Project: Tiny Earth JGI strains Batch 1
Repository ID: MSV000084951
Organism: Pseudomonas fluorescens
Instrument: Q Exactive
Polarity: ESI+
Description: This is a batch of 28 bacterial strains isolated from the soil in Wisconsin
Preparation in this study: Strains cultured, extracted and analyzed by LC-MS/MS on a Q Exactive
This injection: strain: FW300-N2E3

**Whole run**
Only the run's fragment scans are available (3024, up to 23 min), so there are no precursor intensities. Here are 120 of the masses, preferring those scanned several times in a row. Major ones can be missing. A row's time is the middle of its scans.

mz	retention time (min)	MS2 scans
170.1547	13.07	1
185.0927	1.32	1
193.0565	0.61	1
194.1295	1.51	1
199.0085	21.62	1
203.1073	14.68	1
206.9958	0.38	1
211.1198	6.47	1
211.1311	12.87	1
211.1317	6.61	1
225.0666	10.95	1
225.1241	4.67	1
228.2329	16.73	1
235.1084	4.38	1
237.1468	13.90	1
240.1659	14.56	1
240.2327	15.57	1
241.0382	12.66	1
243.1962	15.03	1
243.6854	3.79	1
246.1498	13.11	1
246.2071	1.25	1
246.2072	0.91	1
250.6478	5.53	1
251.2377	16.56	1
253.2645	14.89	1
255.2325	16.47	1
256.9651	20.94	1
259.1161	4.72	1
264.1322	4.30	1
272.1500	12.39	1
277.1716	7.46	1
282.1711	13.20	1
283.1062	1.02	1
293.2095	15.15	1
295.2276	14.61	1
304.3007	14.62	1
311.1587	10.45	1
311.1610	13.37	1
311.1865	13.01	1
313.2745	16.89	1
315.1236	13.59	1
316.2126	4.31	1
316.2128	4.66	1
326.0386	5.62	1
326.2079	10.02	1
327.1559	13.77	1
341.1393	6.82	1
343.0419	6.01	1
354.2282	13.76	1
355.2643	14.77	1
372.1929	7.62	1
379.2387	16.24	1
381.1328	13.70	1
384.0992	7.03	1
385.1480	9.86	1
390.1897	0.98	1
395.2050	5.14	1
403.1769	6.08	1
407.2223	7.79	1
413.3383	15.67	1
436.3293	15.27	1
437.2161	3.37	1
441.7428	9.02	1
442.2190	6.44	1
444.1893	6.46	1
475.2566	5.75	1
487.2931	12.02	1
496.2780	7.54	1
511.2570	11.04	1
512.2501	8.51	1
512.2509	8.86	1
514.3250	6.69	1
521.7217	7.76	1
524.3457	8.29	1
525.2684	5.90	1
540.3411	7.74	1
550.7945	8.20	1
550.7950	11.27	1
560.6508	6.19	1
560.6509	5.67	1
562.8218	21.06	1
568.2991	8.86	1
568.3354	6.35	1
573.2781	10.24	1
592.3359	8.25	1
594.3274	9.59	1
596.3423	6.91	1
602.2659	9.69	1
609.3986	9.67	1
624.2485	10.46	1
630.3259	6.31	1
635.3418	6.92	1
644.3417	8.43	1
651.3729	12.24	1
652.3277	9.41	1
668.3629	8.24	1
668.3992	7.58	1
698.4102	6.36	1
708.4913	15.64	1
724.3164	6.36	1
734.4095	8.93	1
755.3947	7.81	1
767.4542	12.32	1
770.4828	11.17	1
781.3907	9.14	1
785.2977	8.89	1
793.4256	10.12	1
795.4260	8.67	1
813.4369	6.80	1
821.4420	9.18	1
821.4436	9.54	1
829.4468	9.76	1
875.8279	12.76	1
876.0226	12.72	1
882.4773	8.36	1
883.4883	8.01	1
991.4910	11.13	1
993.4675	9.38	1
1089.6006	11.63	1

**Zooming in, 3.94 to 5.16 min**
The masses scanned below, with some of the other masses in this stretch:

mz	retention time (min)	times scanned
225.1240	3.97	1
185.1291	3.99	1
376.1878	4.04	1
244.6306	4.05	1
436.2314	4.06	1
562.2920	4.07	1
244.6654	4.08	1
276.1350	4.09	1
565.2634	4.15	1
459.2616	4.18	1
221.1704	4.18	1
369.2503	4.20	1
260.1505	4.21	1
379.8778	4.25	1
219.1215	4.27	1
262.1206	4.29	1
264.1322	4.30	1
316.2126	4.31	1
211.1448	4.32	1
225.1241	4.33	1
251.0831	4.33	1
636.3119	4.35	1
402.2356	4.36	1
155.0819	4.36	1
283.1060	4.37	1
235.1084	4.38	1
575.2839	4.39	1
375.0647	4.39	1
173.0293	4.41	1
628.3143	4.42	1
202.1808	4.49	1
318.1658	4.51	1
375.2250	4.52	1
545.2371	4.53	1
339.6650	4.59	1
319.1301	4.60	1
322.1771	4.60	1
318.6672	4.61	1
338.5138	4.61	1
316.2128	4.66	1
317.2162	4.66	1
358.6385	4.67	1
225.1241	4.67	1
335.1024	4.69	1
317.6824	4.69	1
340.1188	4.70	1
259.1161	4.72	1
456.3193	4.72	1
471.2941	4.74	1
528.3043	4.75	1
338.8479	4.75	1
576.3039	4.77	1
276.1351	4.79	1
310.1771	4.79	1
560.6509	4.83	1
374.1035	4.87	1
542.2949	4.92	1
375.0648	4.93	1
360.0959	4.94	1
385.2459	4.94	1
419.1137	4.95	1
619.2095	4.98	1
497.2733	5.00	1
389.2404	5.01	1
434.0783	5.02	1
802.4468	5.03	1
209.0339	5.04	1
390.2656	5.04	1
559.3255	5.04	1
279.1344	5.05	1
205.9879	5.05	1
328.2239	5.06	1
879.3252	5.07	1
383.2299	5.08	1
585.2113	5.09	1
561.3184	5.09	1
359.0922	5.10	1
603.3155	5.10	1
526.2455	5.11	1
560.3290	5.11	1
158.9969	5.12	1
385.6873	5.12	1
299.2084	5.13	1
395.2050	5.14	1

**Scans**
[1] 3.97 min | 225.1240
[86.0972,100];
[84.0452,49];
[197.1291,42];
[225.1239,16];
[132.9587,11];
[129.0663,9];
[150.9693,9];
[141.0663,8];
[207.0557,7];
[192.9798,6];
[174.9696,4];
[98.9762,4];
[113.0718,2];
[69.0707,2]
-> Ion formula C11H17N2O3+; adduct and structure open. Estimated probability 1.00. Likely class: Carboxylic acids and derivatives.
Possible structures (probability):
Pyroglutamylleucine, CC(C)CC(NC(=O)C1CCC(=O)N1)C(=O)O as [M+H-H2O]+: 0.14
CC(C)CC1NC(=O)C(CCC(=O)O)NC1=O as [M+H-H2O]+: 0.13
CC(C)CC1NC(=O)C2CC(=O)CN2C1=O as [M+H]+ (in silico): 0.03
other: 0.70
Annotated peaks:
84.0452: C4H6NO+
86.0972: C5H12N+
129.0663: C5H9N2O2+ (loss of C6H8O)
141.0663: C6H9N2O2+ (loss of C5H8O)
197.1291: C10H17N2O2+ (loss of CO)
225.1239: precursor

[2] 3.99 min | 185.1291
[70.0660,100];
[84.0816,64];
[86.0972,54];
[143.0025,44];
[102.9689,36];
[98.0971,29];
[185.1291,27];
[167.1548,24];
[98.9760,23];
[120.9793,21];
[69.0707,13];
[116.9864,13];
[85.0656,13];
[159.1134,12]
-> Ion formula C9H17N2O2+; adduct and structure open. Estimated probability 0.99.
Annotated peaks:
69.0707: C5H9+
70.0660: C4H8N+
84.0816: C5H10N+
85.0656: C5H9O+
86.0972: C5H12N+ (loss of C4H5NO2)
98.0971: C6H12N+ (loss of C3H5NO2)
159.1134: C7H15N2O2+ (loss of C2H2)
185.1291: precursor

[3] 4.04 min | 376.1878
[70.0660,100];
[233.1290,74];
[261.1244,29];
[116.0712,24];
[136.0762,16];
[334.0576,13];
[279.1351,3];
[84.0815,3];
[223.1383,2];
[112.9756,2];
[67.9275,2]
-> Likely formula C19H25N3O5 ([M+H]+, ion C19H26N3O5+). Estimated probability 0.98.
Possible structures for C19H25N3O5 [M+H]+ (probability):
Pro-Tyr-Pro, O=C(NC(Cc1ccc(O)cc1)C(=O)N1CCCC1C(=O)O)C1CCCN1: 0.46
Tyr-Pro-Pro, NC(Cc1ccc(O)cc1)C(=O)N1CCCC1C(=O)N1CCCC1C(=O)O: 0.06
other: 0.48
Annotated peaks:
70.0660: C4H8N+
116.0712: C5H10NO2+
136.0762: C8H10NO+
233.1290: C13H17N2O2+
261.1244: C14H17N2O3+

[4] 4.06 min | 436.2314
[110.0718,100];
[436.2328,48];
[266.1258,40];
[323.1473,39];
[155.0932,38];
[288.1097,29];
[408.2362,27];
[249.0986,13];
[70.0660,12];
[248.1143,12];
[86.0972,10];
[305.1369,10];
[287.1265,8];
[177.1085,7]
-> Likely formula C19H29N7O5 ([M+H]+, ion C19H30N7O5+). Estimated probability 0.93.
Annotated peaks:
70.0660: C4H8N+
86.0972: C5H12N+
110.0718: C5H8N3+
155.0932: C6H11N4O+
248.1143: C11H14N5O2+
249.0986: C11H13N4O3+
266.1258: C11H16N5O3+
287.1265: C13H15N6O2+
288.1097: C13H14N5O3+
305.1369: C13H17N6O3+
323.1473: C13H19N6O4+
408.2362: C18H30N7O4+ (loss of CO)
436.2328: precursor

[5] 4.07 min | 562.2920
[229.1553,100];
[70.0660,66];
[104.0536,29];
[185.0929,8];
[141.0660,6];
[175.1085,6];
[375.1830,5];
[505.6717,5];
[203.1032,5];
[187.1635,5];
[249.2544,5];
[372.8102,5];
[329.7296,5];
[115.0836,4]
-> Likely formula C24H43N5O8S ([M+H]+, ion C24H44N5O8S+). Estimated probability 0.92.
Possible structures for C24H43N5O8S [M+H]+ (probability):
CSCCC(NC(=O)C(NC(=O)C(N)C(C)O)C(C)O)C(=O)N1CCCC1C(=O)NC(CC(C)C)C(=O)O (in silico): 0.07
CCC(C)C(NC(=O)C1CCCN1C(=O)C(CCSC)NC(=O)C(NC(=O)C(N)C(C)O)C(C)O)C(=O)O (in silico): 0.05
other: 0.88
Annotated peaks:
70.0660: C4H8N+
104.0536: C4H10NS+
141.0660: C6H9N2O2+
175.1085: C7H15N2O3+
185.0929: C8H13N2O3+
203.1032: C8H15N2O4+
229.1553: C11H21N2O3+
375.1830: C21H27O6+

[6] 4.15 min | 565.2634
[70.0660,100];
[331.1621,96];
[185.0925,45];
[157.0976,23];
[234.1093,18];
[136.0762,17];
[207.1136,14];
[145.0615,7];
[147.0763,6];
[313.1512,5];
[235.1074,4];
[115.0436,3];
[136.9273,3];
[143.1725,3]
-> Likely formula C25H36N6O9 ([M+H]+, ion C25H37N6O9+). Estimated probability 1.00. Likely class: Polypeptides.
Possible structures for C25H36N6O9 [M+H]+ (probability):
CC(N)C(=O)NC(Cc1ccc(O)cc1)C(=O)N1CCCC1C(=O)NC(CO)C(=O)NCC(=O)NC(C)C(=O)O (in silico): 0.17
other: 0.83
Annotated peaks:
70.0660: C4H8N+
136.0762: C8H10NO+
145.0615: C5H9N2O3+
147.0763: C5H11N2O3+
157.0976: C7H13N2O2+
185.0925: C8H13N2O3+
207.1136: C11H15N2O2+
234.1093: C8H16N3O5+
331.1621: C13H23N4O6+

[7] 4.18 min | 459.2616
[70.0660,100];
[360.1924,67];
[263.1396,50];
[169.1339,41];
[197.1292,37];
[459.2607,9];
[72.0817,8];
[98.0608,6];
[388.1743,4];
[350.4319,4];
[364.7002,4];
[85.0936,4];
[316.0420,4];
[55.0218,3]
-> Likely formula C24H34N4O5 ([M+H]+, ion C24H35N4O5+). Estimated probability 0.97. Likely class: Polypeptides.
Possible structures for C24H34N4O5 [M+H]+ (probability):
CC(C)C(N)C(=O)N1CCCC1C(=O)N1CCCC1C(=O)NC(Cc1ccccc1)C(=O)O (in silico): 0.22
other: 0.78
Annotated peaks:
70.0660: C4H8N+
72.0817: C4H10N+
98.0608: C5H8NO+
169.1339: C9H17N2O+
197.1292: C10H17N2O2+
263.1396: C14H19N2O3+
360.1924: C19H26N3O4+ (loss of C5H9NO)
459.2607: precursor

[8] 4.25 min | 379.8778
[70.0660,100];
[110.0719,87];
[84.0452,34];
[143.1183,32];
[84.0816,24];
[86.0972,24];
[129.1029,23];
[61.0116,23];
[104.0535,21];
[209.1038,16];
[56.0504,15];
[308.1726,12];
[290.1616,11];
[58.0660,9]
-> Fragments with one fitting formula: 143.1183 C7H15N2O+, 129.1029 C6H13N2O+, 110.0719 C5H8N3+, 86.0972 C5H12N+, 84.0816 C5H10N+, 84.0452 C4H6NO+. Possible markers: 110.0719 (histidine immonium), 86.0972 (leucine or isoleucine immonium), 84.0816 (lysine or pipecolate immonium).

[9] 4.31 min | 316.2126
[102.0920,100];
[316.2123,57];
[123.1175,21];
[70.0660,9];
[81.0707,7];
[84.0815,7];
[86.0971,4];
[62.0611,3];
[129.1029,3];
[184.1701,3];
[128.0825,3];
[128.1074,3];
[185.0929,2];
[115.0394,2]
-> Likely formula C16H29NO5 ([M+H]+, ion C16H30NO5+). Estimated probability 0.96. Likely class: Fatty Acyls.
Possible structures for C16H29NO5 [M+H]+ (probability):
COC(=O)CCC(=O)OCCN1C(C)(C)CC(O)CC1(C)C: 0.08
CC1(C)CC(OC(=O)CCCC(=O)O)CC(C)(C)N1CCO (in silico): 0.04
COC(=O)CCC(=O)OC1CC(C)(C)N(CCO)C(C)(C)C1 (in silico): 0.04
other: 0.84
Annotated peaks:
70.0660: C4H8N+
81.0707: C6H9+
84.0815: C5H10N+
102.0920: C5H12NO+
123.1175: C9H15+
316.2123: precursor

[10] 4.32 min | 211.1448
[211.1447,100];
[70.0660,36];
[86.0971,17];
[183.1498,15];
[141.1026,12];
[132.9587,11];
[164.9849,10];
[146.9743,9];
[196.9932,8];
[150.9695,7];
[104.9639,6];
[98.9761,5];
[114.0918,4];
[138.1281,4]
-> Tentatively Cyclo(proline-leucine), CC(C)CC1NC(=O)C2CCCN2C1=O or a related isomer (C11H18N2O2, [M+H]+). Estimated probability 0.55. Likely class: Carboxylic acids and derivatives.
Possible structures for C11H18N2O2 [M+H]+ (probability):
Cyclo(proline-leucine), CC(C)CC1NC(=O)C2CCCN2C1=O: 0.34
other: 0.66
Annotated peaks:
70.0660: C4H8N+
86.0971: C5H12N+
114.0918: C6H12NO+ (loss of C5H7NO)
138.1281: C9H16N+ (loss of C2H3NO2)
141.1026: C7H13N2O+ (loss of C4H6O)
183.1498: C10H19N2O+ (loss of CO)
211.1447: precursor

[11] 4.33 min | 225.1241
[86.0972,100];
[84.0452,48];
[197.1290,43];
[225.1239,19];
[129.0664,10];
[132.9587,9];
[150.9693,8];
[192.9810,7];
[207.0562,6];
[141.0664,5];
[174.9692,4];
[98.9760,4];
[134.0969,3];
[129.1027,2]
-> Ion formula C11H17N2O3+; adduct and structure open. Estimated probability 1.00. Likely class: Carboxylic acids and derivatives.
Possible structures (probability):
Pyroglutamylleucine, CC(C)CC(NC(=O)C1CCC(=O)N1)C(=O)O as [M+H-H2O]+: 0.14
CC(C)CC1NC(=O)C(CCC(=O)O)NC1=O as [M+H-H2O]+: 0.13
CC(C)CC1NC(=O)C2CC(=O)CN2C1=O as [M+H]+ (in silico): 0.03
other: 0.70
Annotated peaks:
84.0452: C4H6NO+
86.0972: C5H12N+
129.0664: C5H9N2O2+ (loss of C6H8O)
141.0664: C6H9N2O2+ (loss of C5H8O)
197.1290: C10H17N2O2+ (loss of CO)
225.1239: precursor

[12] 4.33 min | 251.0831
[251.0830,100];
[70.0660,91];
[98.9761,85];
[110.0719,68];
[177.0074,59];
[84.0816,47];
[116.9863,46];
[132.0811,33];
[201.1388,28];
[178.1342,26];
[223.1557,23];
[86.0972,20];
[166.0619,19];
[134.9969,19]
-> Likely formula C10H16N2O2S ([M+Na]+, ion C10H16N2NaO2S+). Estimated probability 0.92. Likely class: Carboxylic acids and derivatives. Another ion of the same compound would help confirm this.
Annotated peaks:
70.0660: C4H8N+
84.0816: C5H10N+
86.0972: C5H12N+
132.0811: C9H10N+
251.0830: precursor

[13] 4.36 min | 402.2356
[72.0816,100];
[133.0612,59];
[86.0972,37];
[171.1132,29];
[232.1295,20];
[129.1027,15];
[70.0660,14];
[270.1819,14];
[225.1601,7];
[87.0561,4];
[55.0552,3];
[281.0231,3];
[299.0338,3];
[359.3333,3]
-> Likely formula C17H31N5O6 ([M+H]+, ion C17H32N5O6+). Estimated probability 0.98. Likely class: Polypeptides.
Possible structures for C17H31N5O6 [M+H]+ (probability):
CCC(C)C(N)C(=O)NCC(=O)NC(C(=O)NC(CC(N)=O)C(=O)O)C(C)C (in silico): 0.10
CC(C)CC(N)C(=O)NCC(=O)NC(C(=O)NC(CC(N)=O)C(=O)O)C(C)C (in silico): 0.06
other: 0.84
Annotated peaks:
70.0660: C4H8N+
72.0816: C4H10N+
86.0972: C5H12N+
129.1027: C6H13N2O+
133.0612: C4H9N2O3+
171.1132: C8H15N2O2+
225.1601: C12H21N2O2+
232.1295: C9H18N3O4+
270.1819: C13H24N3O3+

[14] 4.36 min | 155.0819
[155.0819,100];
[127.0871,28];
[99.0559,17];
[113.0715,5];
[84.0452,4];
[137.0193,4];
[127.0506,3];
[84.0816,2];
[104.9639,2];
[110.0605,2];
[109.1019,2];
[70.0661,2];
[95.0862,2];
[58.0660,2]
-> Ion formula C7H11N2O2+; adduct and structure open. Estimated probability 1.00. Likely class: Carboxylic acids and derivatives.
Annotated peaks:
58.0660: C3H8N+ (loss of C4H3NO2)
70.0661: C4H8N+ (loss of C3H3NO2)
84.0452: C4H6NO+ (loss of C3H5NO)
84.0816: C5H10N+ (loss of C2HNO2)
99.0559: C4H7N2O+ (loss of C3H4O)
110.0605: C6H8NO+ (loss of CH3NO)
113.0715: C5H9N2O+ (loss of C2H2O)
127.0506: C5H7N2O2+ (loss of C2H4)
127.0871: C6H11N2O+ (loss of CO)
155.0819: precursor

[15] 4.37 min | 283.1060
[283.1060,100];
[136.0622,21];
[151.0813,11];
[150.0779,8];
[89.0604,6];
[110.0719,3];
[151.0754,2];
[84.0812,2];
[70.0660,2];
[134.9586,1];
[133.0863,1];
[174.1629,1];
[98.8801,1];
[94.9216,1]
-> cyclo(tyrosyl-prolyl), O=C1NC(Cc2ccc(O)cc2)C(=O)N2CCCC12 or a close isomer (C14H16N2O3, [M+Na]+). Estimated probability 0.92. Likely class: Carboxylic acids and derivatives. Another ion of the same compound would help confirm this.
Annotated peaks:
70.0660: C4H8N+
84.0812: C5H10N+
151.0754: C9H11O2+
283.1060: precursor

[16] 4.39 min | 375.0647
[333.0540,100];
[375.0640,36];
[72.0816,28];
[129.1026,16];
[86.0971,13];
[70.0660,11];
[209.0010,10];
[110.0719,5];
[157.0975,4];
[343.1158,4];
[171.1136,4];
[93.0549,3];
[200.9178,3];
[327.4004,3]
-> Precursor loses C2H2O to 333.0540. Fragments with one fitting formula: 129.1026 C6H13N2O+, 86.0971 C5H12N+.

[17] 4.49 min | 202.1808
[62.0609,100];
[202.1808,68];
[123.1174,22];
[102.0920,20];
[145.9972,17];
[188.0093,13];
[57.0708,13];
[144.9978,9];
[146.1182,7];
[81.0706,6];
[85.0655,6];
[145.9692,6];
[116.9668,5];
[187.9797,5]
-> Likely 4-Hydroxy-1-(2-hydroxyethyl)-2,2,6,6-tetramethylpiperidine, CC1(C)CC(O)CC(C)(C)N1CCO (C11H23NO2, [M+H]+). Estimated probability 0.82.
Possible structures for C11H23NO2 [M+H]+ (probability):
4-Hydroxy-1-(2-hydroxyethyl)-2,2,6,6-tetramethylpiperidine, CC1(C)CC(O)CC(C)(C)N1CCO: 0.82
other: 0.18
Annotated peaks:
57.0708: C4H9+
62.0609: C2H8NO+
81.0706: C6H9+
85.0655: C5H9O+
102.0920: C5H12NO+
123.1174: C9H15+
146.1182: C7H16NO2+ (loss of C4H8)
202.1808: precursor

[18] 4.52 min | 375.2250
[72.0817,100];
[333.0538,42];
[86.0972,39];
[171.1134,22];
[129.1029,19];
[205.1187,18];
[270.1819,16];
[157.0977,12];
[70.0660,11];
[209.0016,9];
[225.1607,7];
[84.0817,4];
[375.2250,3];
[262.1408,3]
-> Likely formula C16H30N4O6 ([M+H]+, ion C16H31N4O6+). Estimated probability 0.98. Likely class: Polypeptides.
Annotated peaks:
70.0660: C4H8N+
72.0817: C4H10N+
86.0972: C5H12N+
129.1029: C6H13N2O+
157.0977: C7H13N2O2+
171.1134: C8H15N2O2+
205.1187: C8H17N2O4+
225.1607: C12H21N2O2+
270.1819: C13H24N3O3+
375.2250: precursor

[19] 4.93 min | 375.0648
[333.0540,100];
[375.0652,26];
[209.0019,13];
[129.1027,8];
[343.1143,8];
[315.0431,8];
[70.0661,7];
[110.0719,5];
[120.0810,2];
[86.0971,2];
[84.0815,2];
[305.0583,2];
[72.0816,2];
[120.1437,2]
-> Precursor loses C2H2O to 333.0540. Fragments with one fitting formula: 129.1027 C6H13N2O+, 110.0719 C5H8N3+.

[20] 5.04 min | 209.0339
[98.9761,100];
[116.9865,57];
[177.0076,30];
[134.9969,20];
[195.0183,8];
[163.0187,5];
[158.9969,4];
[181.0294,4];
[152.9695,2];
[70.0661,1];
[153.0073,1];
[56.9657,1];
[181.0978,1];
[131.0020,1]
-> Reads as calcium adduct ion (CaC5H13O6+). Estimated probability 0.86.

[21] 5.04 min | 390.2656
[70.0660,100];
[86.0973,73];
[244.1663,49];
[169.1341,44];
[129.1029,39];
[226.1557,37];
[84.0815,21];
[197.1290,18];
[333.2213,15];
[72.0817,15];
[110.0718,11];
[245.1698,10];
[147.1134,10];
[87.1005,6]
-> Fragments with one fitting formula: 169.1341 C9H17N2O+, 147.1134 C6H15N2O2+, 129.1029 C6H13N2O+, 110.0718 C5H8N3+, 86.0973 C5H12N+, 84.0815 C5H10N+. Possible markers: 86.0973 (leucine or isoleucine immonium), 84.0815 (lysine or pipecolate immonium).

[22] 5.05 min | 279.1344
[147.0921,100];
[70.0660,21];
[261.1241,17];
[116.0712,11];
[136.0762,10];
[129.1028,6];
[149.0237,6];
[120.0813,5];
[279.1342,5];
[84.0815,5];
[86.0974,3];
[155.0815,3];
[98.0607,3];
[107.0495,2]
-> Likely alpha-ribazole, Cc1cc2ncn(C3OC(CO)C(O)C3O)c2cc1C (C14H18N2O4, [M+H]+). Estimated probability 0.78. Likely class: Nucleoside and nucleotide analogues.
Possible structures for C14H18N2O4 [M+H]+ (probability):
alpha-ribazole, Cc1cc2ncn(C3OC(CO)C(O)C3O)c2cc1C: 0.78
other: 0.22
Annotated peaks:
70.0660: C4H8N+
84.0815: C5H10N+
116.0712: C5H10NO2+
120.0813: C8H10N+
129.1028: C6H13N2O+
136.0762: C8H10NO+
147.0921: C9H11N2+ (*n1cnc2cc(C)c(C)cc21)
149.0237: C8H5O3+
261.1241: C14H17N2O3+ (loss of H2O)
279.1342: precursor

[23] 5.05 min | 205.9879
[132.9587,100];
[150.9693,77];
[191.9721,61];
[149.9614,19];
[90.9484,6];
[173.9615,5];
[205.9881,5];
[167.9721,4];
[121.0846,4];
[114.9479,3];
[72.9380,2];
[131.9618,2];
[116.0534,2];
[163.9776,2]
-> Reads as inorganic or metal-containing ion. Estimated probability 0.80.

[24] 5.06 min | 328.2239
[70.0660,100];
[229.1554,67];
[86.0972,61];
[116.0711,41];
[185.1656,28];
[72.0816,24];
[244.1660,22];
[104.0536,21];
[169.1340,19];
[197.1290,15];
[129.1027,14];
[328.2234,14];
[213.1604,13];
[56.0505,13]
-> Likely formula C16H29N3O4 ([M+H]+, ion C16H30N3O4+). Estimated probability 0.96. Likely class: Carboxylic acids and derivatives.
Possible structures for C16H29N3O4 [M+H]+ (probability):
Ile-Val-Pro, CCC(C)C(N)C(=O)NC(C(=O)N1CCCC1C(=O)O)C(C)C: 0.14
Leu-Val-Pro, CC(C)CC(N)C(=O)NC(C(=O)N1CCCC1C(=O)O)C(C)C: 0.06
Val-Ile-Pro, CCC(C)C(NC(=O)C(N)C(C)C)C(=O)N1CCCC1C(=O)O: 0.06
other: 0.74
Annotated peaks:
56.0505: C3H6N+
70.0660: C4H8N+
72.0816: C4H10N+
86.0972: C5H12N+
116.0711: C5H10NO2+
129.1027: C6H13N2O+
169.1340: C9H17N2O+
185.1656: C10H21N2O+
197.1290: C10H17N2O2+
213.1604: C11H21N2O2+
229.1554: C11H21N2O3+ (loss of C5H9NO)
244.1660: C11H22N3O3+ (loss of C5H8O)
328.2234: precursor

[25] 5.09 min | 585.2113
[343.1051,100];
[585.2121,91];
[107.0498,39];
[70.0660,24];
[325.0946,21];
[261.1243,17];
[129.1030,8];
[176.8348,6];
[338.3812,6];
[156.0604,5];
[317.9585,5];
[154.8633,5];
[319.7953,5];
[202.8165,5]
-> Fragments with one fitting formula: 129.1030 C6H13N2O+, 107.0498 C7H7O+.

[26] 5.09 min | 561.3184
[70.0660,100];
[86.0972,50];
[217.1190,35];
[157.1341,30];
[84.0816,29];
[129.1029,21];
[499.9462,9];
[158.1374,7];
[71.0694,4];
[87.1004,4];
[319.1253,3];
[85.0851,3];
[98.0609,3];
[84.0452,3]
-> Fragments with one fitting formula: 157.1341 C8H17N2O+, 129.1029 C6H13N2O+, 86.0972 C5H12N+, 84.0816 C5H10N+. Possible markers: 86.0972 (leucine or isoleucine immonium), 84.0816 (lysine or pipecolate immonium).

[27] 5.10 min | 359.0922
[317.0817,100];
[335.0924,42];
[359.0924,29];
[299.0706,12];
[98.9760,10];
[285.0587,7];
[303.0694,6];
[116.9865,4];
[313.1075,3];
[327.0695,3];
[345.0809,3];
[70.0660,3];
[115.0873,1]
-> Ion formula probably C22H15O5+. Estimated probability 0.66.
Annotated peaks:
299.0706: C20H11O3+ (loss of C2H4O2)
317.0817: C20H13O4+ (loss of C2H2O)
359.0924: precursor

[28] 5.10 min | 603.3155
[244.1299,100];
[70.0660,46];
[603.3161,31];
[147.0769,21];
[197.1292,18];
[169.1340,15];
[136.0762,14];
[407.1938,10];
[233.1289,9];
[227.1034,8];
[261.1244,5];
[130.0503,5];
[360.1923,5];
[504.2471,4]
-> Tentatively CC(C)C(N)C(=O)N1CCCC1C(=O)NC(Cc1ccc(O)cc1)C(=O)N1CCCC1C(=O)NC(CCC(N)=O)C(=O)O or a related isomer (C29H42N6O8, [M+H]+). Estimated probability 0.55. Likely class: Polypeptides.
Annotated peaks:
70.0660: C4H8N+
130.0503: C5H8NO3+
136.0762: C8H10NO+
147.0769: C5H11N2O3+
169.1340: C9H17N2O+
197.1292: C10H17N2O2+
227.1034: C10H15N2O4+
233.1289: C13H17N2O2+
244.1299: C10H18N3O4+
261.1244: C14H17N2O3+
360.1923: C19H26N3O4+
407.1938: C19H27N4O6+
504.2471: C24H34N5O7+ (loss of C5H9NO)
603.3161: precursor

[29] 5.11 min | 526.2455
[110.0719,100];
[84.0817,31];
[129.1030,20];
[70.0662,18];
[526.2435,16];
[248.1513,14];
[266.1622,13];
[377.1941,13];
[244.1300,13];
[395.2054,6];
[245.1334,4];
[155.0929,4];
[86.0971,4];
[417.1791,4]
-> Ion formula probably C22H36N7O6S+. Estimated probability 0.75.
Annotated peaks:
70.0662: C4H8N+
84.0817: C5H10N+
110.0719: C5H8N3+
129.1030: C6H13N2O+
244.1300: C10H18N3O4+
266.1622: C12H20N5O2+
377.1941: C17H25N6O4+
395.2054: C17H27N6O5+
526.2435: precursor

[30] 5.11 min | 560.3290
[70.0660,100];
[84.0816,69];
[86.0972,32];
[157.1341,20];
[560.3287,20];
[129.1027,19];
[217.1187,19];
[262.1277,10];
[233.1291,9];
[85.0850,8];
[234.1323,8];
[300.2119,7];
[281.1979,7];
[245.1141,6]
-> Fragments with one fitting formula: 157.1341 C8H17N2O+, 129.1027 C6H13N2O+, 86.0972 C5H12N+, 84.0816 C5H10N+. Possible markers: 86.0972 (leucine or isoleucine immonium), 84.0816 (lysine or pipecolate immonium).

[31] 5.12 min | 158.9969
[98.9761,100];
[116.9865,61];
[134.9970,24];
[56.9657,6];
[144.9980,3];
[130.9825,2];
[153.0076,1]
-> Reads as inorganic or metal-containing ion. Estimated probability 0.80.

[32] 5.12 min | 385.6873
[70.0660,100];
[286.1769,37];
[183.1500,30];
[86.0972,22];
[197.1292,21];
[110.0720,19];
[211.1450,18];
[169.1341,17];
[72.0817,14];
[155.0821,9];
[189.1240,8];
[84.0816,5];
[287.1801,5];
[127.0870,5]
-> Fragments with one fitting formula: 169.1341 C9H17N2O+, 155.0821 C7H11N2O2+, 110.0720 C5H8N3+, 86.0972 C5H12N+, 84.0816 C5H10N+. Possible markers: 110.0720 (histidine immonium), 86.0972 (leucine or isoleucine immonium).

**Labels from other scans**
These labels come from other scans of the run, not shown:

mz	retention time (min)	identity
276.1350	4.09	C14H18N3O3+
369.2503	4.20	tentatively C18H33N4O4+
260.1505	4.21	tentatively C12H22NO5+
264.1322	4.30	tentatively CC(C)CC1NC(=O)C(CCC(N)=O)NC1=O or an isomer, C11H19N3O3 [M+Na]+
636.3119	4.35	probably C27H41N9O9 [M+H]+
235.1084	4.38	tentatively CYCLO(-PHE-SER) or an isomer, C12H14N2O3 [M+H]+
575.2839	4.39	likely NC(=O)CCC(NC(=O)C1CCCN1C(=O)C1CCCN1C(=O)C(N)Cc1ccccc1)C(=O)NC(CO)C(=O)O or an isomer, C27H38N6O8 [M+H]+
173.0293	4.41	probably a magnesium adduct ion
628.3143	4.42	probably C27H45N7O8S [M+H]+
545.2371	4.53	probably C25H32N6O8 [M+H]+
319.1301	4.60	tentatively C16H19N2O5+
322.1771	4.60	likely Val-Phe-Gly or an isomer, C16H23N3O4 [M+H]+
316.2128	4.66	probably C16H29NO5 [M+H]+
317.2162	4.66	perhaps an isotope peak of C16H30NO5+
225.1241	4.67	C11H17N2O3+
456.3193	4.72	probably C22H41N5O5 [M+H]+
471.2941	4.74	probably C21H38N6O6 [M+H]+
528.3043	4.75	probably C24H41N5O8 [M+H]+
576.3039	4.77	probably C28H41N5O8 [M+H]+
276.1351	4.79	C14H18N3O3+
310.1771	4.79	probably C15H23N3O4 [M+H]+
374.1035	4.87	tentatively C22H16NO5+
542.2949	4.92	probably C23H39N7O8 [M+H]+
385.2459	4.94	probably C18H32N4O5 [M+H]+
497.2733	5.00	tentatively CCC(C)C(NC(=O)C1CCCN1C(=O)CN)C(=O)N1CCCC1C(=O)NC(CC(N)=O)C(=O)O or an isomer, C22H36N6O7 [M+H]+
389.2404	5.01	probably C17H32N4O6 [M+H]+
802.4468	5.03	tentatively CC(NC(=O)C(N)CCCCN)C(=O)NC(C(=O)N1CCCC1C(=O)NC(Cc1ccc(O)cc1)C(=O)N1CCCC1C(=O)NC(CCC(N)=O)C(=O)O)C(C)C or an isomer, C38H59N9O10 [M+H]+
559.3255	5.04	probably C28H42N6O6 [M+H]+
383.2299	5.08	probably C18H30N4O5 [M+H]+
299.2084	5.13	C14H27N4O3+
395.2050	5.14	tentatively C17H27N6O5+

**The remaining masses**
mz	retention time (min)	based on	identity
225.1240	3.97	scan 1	C11H17N2O3+
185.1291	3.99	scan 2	C9H17N2O2+
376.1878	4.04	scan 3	probably C19H25N3O5 [M+H]+
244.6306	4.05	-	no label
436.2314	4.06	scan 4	probably C19H29N7O5 [M+H]+
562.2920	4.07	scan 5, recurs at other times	probably C24H43N5O8S [M+H]+ (perhaps background, or a peak's tail)
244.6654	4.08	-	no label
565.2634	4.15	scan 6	probably C25H36N6O9 [M+H]+
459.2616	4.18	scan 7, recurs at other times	probably C24H34N4O5 [M+H]+ (perhaps background, or a peak's tail)
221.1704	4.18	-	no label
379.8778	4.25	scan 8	no label
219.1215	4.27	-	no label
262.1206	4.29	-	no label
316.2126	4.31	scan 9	probably C16H29NO5 [M+H]+
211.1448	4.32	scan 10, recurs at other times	tentatively Cyclo(proline-leucine) or an isomer, C11H18N2O2 [M+H]+ (perhaps background, or a peak's tail)
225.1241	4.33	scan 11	C11H17N2O3+
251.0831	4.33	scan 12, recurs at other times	probably C10H16N2O2S [M+Na]+ (perhaps background, or a peak's tail)
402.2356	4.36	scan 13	probably C17H31N5O6 [M+H]+
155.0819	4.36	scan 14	C7H11N2O2+
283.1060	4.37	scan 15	likely cyclo(tyrosyl-prolyl) or an isomer, C14H16N2O3 [M+Na]+
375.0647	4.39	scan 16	no label
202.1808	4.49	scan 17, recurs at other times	likely 4-Hydroxy-1-(2-hydroxyethyl)-2,2,6,6-tetramethylpiperidine, C11H23NO2 [M+H]+, usually a lab contaminant (perhaps background, or a peak's tail)
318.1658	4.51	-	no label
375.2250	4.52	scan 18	probably C16H30N4O6 [M+H]+
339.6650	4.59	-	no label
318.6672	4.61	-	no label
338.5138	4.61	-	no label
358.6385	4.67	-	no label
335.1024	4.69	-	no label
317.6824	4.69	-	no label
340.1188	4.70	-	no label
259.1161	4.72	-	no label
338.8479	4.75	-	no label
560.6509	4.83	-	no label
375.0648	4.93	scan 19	no label
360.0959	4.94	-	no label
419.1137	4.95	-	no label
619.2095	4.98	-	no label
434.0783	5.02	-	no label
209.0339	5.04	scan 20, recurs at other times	probably a calcium adduct ion (perhaps background, or a peak's tail)
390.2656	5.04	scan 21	no label
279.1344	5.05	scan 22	likely alpha-ribazole, C14H18N2O4 [M+H]+
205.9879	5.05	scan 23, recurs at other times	probably an inorganic or metal-containing ion (perhaps background, or a peak's tail)
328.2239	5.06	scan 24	probably C16H29N3O4 [M+H]+
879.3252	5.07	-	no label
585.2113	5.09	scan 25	no label
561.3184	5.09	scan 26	no label
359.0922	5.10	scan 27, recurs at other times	tentatively C22H15O5+ (perhaps background, or a peak's tail)
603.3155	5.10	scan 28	tentatively CC(C)C(N)C(=O)N1CCCC1C(=O)NC(Cc1ccc(O)cc1)C(=O)N1CCCC1C(=O)NC(CCC(N)=O)C(=O)O or an isomer, C29H42N6O8 [M+H]+
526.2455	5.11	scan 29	tentatively C22H36N7O6S+
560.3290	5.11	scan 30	no label
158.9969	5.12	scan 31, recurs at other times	probably an inorganic or metal-containing ion (perhaps background, or a peak's tail)
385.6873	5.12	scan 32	no label